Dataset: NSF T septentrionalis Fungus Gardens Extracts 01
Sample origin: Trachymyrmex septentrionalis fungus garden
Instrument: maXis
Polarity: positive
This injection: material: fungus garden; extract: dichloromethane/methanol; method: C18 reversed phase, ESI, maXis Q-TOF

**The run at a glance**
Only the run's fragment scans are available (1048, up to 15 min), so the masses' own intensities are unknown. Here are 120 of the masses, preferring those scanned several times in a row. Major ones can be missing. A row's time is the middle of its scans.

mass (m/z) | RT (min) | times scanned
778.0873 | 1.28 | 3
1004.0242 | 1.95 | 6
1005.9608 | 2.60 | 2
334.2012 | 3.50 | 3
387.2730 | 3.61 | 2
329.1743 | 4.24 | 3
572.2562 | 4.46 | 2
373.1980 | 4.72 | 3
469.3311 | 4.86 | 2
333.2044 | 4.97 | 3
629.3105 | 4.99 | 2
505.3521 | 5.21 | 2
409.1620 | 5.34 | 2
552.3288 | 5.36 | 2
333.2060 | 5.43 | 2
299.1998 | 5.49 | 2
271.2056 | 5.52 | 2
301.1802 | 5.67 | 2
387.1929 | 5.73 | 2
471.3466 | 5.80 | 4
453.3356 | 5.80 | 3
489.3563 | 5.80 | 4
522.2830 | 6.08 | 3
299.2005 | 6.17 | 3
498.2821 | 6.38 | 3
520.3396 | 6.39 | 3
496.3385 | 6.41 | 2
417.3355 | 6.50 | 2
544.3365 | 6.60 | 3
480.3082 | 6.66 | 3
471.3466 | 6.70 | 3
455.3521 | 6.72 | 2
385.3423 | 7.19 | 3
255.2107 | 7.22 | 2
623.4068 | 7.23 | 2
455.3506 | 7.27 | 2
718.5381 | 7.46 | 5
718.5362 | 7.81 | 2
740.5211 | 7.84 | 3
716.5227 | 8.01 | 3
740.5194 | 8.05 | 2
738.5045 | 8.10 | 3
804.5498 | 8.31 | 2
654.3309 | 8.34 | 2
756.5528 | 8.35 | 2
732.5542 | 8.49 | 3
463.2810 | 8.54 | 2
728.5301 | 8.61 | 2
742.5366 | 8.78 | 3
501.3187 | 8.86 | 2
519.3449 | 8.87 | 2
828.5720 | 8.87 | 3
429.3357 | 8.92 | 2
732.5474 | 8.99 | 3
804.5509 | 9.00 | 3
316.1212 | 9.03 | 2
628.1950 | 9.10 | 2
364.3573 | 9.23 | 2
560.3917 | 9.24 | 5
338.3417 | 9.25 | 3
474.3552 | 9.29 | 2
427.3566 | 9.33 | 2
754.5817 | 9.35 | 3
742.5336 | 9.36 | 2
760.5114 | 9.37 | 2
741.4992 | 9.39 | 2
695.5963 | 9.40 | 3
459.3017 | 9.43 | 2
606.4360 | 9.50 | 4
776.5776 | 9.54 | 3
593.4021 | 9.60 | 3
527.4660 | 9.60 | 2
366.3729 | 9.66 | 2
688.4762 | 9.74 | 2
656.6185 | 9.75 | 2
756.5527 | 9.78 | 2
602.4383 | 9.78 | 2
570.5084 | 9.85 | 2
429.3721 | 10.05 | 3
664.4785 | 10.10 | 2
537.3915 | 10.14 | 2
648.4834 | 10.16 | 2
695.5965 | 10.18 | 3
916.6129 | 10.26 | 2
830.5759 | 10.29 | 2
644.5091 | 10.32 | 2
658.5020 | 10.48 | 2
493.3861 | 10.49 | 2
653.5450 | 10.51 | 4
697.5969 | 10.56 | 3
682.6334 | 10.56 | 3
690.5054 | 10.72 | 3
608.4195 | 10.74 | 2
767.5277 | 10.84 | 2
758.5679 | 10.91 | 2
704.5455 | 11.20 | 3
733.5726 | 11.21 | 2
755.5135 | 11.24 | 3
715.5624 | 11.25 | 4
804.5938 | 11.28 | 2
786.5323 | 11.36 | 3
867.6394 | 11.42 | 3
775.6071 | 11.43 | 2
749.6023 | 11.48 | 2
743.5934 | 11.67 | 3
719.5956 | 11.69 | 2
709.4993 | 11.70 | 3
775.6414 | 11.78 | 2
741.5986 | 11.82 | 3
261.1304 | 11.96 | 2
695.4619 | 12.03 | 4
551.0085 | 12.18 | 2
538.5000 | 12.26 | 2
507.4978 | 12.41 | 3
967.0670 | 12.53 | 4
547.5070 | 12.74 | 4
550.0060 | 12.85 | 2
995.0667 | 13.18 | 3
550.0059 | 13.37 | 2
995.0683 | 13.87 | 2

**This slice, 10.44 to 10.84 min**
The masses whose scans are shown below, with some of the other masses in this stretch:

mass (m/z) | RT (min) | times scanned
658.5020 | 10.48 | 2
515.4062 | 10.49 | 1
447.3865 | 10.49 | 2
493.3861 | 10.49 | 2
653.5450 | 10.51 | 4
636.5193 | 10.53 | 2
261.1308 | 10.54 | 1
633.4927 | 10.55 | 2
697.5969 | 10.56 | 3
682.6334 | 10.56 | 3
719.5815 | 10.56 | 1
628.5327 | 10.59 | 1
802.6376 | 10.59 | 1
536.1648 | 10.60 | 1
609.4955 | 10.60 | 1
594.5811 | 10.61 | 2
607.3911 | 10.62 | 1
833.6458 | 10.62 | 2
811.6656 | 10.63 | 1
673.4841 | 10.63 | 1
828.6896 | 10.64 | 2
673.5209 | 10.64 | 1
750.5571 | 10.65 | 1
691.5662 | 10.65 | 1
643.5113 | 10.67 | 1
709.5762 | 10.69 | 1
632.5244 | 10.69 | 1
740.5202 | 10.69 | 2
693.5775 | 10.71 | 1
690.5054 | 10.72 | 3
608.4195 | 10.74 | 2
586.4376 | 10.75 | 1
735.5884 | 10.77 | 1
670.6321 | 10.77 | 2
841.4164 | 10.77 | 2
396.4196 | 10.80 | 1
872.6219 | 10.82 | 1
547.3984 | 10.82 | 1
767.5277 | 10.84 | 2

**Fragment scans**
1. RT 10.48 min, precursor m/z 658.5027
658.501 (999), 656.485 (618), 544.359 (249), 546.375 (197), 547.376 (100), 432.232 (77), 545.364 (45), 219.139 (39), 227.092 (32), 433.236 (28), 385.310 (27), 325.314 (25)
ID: Tentative composition C38H69NNaO6+. Another ion of the same compound would help confirm this.

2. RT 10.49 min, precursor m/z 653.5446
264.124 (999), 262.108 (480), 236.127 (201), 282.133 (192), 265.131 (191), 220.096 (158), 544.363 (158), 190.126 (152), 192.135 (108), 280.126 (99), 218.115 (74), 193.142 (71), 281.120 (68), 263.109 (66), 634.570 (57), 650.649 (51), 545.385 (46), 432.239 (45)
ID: Tentative composition C38H73N2O6+. Another ion of the same compound would help confirm this.

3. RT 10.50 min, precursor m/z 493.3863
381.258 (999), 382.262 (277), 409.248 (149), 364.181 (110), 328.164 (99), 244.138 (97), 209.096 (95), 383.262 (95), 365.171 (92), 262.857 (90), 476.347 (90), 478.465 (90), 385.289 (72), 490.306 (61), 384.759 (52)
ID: Tentative composition C28H54NaO5+. This scan alone may not settle the call.

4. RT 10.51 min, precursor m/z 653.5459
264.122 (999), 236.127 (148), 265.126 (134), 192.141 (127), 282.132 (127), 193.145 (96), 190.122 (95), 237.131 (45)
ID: Tentative composition C38H73N2O6+. Another ion of the same compound would help confirm this.

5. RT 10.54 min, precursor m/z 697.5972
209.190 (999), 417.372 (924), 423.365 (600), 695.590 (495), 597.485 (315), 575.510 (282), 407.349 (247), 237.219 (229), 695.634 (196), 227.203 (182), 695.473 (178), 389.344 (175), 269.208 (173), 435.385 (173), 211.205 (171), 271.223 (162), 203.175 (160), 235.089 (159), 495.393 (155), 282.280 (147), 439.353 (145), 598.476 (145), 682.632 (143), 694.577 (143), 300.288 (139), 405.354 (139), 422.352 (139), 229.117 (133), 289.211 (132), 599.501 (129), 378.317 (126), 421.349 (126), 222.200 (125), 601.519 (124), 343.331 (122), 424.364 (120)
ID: The ion is C42H81O7+. This scan alone may not settle the call. Some main peaks are unassigned, so the spectrum may be mixed.

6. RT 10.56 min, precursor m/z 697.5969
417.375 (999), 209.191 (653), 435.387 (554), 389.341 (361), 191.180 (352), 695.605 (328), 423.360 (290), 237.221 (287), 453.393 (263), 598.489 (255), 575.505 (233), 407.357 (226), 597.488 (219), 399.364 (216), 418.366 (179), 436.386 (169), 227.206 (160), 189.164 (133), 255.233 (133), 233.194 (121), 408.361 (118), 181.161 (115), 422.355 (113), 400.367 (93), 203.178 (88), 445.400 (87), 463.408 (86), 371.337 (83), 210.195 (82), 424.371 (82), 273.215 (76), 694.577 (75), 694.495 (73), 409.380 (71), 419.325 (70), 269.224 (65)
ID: Tentative composition C42H81O7+. This scan alone may not settle the call.

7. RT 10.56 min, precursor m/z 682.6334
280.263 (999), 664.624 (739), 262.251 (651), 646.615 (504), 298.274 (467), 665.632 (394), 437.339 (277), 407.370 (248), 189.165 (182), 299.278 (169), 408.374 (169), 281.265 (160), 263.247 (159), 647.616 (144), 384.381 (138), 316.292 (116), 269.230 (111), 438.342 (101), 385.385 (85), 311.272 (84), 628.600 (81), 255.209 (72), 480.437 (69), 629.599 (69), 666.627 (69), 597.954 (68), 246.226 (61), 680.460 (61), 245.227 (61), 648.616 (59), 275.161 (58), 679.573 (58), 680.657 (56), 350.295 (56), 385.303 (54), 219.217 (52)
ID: Mass differences fit H2O to 664.624. C42H84NO5+; most likely C42H83NO5 as [M+H]+. No structure assigned. This scan alone may not settle the call.

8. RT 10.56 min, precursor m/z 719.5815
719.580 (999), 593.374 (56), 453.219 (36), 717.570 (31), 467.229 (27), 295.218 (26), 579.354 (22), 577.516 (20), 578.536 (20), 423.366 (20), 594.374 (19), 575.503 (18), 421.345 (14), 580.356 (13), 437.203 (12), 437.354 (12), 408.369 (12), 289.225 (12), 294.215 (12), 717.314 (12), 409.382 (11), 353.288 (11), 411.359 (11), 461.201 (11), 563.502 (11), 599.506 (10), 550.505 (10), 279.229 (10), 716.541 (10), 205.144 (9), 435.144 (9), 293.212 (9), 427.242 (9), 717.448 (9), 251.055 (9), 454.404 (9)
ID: Tentative composition C42H80NaO7+. Another ion of the same compound would help confirm this.

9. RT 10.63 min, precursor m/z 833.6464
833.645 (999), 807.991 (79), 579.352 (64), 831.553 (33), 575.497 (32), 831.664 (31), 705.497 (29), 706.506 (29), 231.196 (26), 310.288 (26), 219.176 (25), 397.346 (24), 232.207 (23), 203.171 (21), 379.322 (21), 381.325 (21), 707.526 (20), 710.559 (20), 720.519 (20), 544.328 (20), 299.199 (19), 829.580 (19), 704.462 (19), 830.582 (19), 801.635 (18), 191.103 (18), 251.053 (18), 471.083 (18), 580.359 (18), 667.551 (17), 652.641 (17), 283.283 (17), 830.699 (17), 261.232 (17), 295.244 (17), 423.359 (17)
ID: Tentative composition C48H90NaO9+. Another ion of the same compound would help confirm this.

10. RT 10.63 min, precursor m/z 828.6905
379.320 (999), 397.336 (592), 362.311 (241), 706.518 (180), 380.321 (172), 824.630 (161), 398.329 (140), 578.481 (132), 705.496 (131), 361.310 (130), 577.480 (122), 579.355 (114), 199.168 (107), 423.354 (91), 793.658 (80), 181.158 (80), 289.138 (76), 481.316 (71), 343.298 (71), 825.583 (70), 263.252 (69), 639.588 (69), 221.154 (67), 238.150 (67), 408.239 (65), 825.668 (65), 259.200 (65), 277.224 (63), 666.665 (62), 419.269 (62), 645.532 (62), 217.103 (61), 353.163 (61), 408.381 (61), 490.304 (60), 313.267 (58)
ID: Peaks explained: 793.658 C48H89O8+, 379.320 C24H43O3+, 361.310 C24H41O2+, 343.298 C24H39O+. Tentative composition C48H94NO9+.

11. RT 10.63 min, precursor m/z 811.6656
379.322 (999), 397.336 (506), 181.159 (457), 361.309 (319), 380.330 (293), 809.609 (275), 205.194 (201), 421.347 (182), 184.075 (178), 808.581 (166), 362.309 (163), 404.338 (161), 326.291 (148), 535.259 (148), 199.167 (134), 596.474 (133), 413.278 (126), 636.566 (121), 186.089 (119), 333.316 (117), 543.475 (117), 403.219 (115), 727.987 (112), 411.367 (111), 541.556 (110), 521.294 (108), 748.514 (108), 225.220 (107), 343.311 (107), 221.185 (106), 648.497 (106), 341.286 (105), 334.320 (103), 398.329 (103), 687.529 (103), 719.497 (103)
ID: Tentative composition C48H91O9+. Another ion of the same compound would help confirm this.

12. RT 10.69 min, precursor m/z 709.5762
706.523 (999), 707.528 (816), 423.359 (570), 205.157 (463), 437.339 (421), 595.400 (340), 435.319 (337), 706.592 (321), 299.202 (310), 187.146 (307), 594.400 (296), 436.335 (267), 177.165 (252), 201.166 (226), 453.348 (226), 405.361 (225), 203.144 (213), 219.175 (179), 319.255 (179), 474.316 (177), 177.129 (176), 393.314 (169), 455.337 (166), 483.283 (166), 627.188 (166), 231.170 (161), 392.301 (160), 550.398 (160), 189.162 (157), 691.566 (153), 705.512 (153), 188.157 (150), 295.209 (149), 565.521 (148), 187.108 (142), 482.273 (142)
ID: Mass differences fit H2O to 691.566. Assigned product ions: 691.566 C46H75O4+, 437.339 C30H45O2+, 393.314 C28H41O+, 219.175 C15H23O+. Tentative composition C46H77O5+. Some main peaks are unassigned, so the spectrum may be mixed.

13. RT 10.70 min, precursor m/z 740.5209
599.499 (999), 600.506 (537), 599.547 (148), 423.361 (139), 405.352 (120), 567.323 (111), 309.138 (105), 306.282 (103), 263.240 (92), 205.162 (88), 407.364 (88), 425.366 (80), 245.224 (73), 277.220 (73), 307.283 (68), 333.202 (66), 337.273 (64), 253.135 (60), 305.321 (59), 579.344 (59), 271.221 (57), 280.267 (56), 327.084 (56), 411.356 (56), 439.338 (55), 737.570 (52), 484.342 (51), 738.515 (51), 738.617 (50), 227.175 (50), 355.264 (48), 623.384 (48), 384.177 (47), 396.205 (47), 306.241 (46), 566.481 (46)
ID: Assigned ions: 407.364 C23H52O3P+, 405.352 C30H45+, 337.273 C21H37O3+. phosphatidylethanolamine; PE 36:4; C41H74NO8P; [M+H]+.

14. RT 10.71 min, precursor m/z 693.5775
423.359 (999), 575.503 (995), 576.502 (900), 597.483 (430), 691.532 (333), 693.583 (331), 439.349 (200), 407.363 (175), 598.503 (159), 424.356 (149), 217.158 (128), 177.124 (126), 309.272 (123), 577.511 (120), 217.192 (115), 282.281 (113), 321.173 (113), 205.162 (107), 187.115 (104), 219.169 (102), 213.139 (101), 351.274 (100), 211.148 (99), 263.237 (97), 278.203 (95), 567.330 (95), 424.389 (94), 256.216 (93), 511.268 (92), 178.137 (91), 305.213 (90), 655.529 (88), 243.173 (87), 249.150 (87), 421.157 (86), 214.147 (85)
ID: Tentative composition C41H77N2O6+. Another ion of the same compound would help confirm this.

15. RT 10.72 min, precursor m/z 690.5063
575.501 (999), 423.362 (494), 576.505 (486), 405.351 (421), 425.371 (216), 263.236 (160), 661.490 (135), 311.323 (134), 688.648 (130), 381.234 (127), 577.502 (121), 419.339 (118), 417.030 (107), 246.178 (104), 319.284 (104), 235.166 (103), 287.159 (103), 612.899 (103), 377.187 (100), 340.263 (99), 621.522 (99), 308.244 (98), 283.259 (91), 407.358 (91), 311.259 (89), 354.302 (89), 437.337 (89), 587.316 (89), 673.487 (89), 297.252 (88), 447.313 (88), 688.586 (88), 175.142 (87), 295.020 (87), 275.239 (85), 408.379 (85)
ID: Tentative composition C37H73NO8P+. Class: Glycerophospholipids.

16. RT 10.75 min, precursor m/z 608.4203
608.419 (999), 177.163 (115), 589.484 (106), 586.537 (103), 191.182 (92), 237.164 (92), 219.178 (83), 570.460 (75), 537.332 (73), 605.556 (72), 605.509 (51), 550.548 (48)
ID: Tentative composition C36H60NNaO3P+. Another ion of the same compound would help confirm this.

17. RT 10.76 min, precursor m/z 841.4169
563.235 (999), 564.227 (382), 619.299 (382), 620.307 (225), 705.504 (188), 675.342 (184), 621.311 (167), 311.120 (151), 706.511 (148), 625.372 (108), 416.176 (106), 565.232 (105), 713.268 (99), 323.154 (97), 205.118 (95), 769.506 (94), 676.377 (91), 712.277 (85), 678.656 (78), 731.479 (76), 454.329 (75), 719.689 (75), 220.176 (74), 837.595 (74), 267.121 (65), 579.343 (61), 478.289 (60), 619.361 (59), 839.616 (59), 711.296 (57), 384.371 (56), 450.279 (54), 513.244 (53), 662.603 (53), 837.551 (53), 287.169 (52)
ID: Tentative composition C49H61O12+. This scan alone may not settle the call. Some main peaks are unassigned, so the spectrum may be mixed.

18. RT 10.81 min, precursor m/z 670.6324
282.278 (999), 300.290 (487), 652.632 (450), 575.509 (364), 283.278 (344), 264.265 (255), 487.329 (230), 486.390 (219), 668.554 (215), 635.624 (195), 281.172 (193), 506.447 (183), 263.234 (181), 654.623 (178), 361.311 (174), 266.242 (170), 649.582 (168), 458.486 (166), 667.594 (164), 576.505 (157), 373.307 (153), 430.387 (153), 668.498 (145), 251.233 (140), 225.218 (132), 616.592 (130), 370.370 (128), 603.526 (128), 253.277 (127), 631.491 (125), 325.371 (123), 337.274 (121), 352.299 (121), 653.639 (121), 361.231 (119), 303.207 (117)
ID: Peaks explained: 430.387 C25H52NO4+, 361.311 C24H41O2+, 300.290 C18H38NO2+, 282.278 C18H36NO+. Likely the lipid Cer 41:0;O4 (C41H83NO5, [M+H]+). Some main peaks are unassigned, so the spectrum may be mixed.

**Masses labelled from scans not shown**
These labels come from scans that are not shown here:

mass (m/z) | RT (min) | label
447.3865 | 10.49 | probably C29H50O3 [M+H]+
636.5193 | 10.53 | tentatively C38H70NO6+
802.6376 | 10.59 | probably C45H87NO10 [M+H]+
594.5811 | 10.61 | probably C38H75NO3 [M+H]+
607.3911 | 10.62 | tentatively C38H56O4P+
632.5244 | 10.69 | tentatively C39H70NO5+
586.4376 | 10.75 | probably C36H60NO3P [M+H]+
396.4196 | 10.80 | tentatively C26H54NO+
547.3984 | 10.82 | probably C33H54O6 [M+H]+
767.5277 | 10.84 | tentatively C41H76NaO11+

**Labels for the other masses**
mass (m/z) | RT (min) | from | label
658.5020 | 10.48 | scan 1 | tentatively C38H69NNaO6+
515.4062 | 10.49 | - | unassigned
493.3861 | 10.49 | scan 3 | tentatively C28H54NaO5+
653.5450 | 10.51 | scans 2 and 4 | tentatively C38H73N2O6+
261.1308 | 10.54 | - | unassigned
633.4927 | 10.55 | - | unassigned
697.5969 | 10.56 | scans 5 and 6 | probably C42H81O7+ (the spectrum may be mixed)
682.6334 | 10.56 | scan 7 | probably C42H83NO5 [M+H]+
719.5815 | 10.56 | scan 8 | tentatively C42H80NaO7+
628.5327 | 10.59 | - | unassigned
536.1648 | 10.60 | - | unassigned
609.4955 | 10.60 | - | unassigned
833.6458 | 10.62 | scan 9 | tentatively C48H90NaO9+
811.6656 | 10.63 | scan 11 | tentatively C48H91O9+
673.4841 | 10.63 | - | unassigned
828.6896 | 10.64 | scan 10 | tentatively C48H94NO9+
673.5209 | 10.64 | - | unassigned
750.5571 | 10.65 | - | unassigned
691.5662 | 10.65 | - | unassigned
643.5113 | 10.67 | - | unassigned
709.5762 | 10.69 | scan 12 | tentatively C46H77O5+ (the spectrum may be mixed)
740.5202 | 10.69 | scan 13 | PE 36:4, C41H74NO8P [M+H]+
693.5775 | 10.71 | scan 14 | tentatively C41H77N2O6+
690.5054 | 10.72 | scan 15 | tentatively C37H73NO8P+
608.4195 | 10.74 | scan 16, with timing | probably [M+Na]+ of the molecule that gives 586.4376 (C36H60NO3P)
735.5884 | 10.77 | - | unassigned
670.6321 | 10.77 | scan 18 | likely Cer 41:0;O4, C41H83NO5 [M+H]+ (the spectrum may be mixed)
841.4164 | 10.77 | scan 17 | tentatively C49H61O12+ (the spectrum may be mixed)
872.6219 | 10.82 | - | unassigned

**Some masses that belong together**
- At 10.75 min, 2 masses probably come from one molecule, C36H60NO3P: 586.4376 [M+H]+ and 608.4195 [M+Na]+.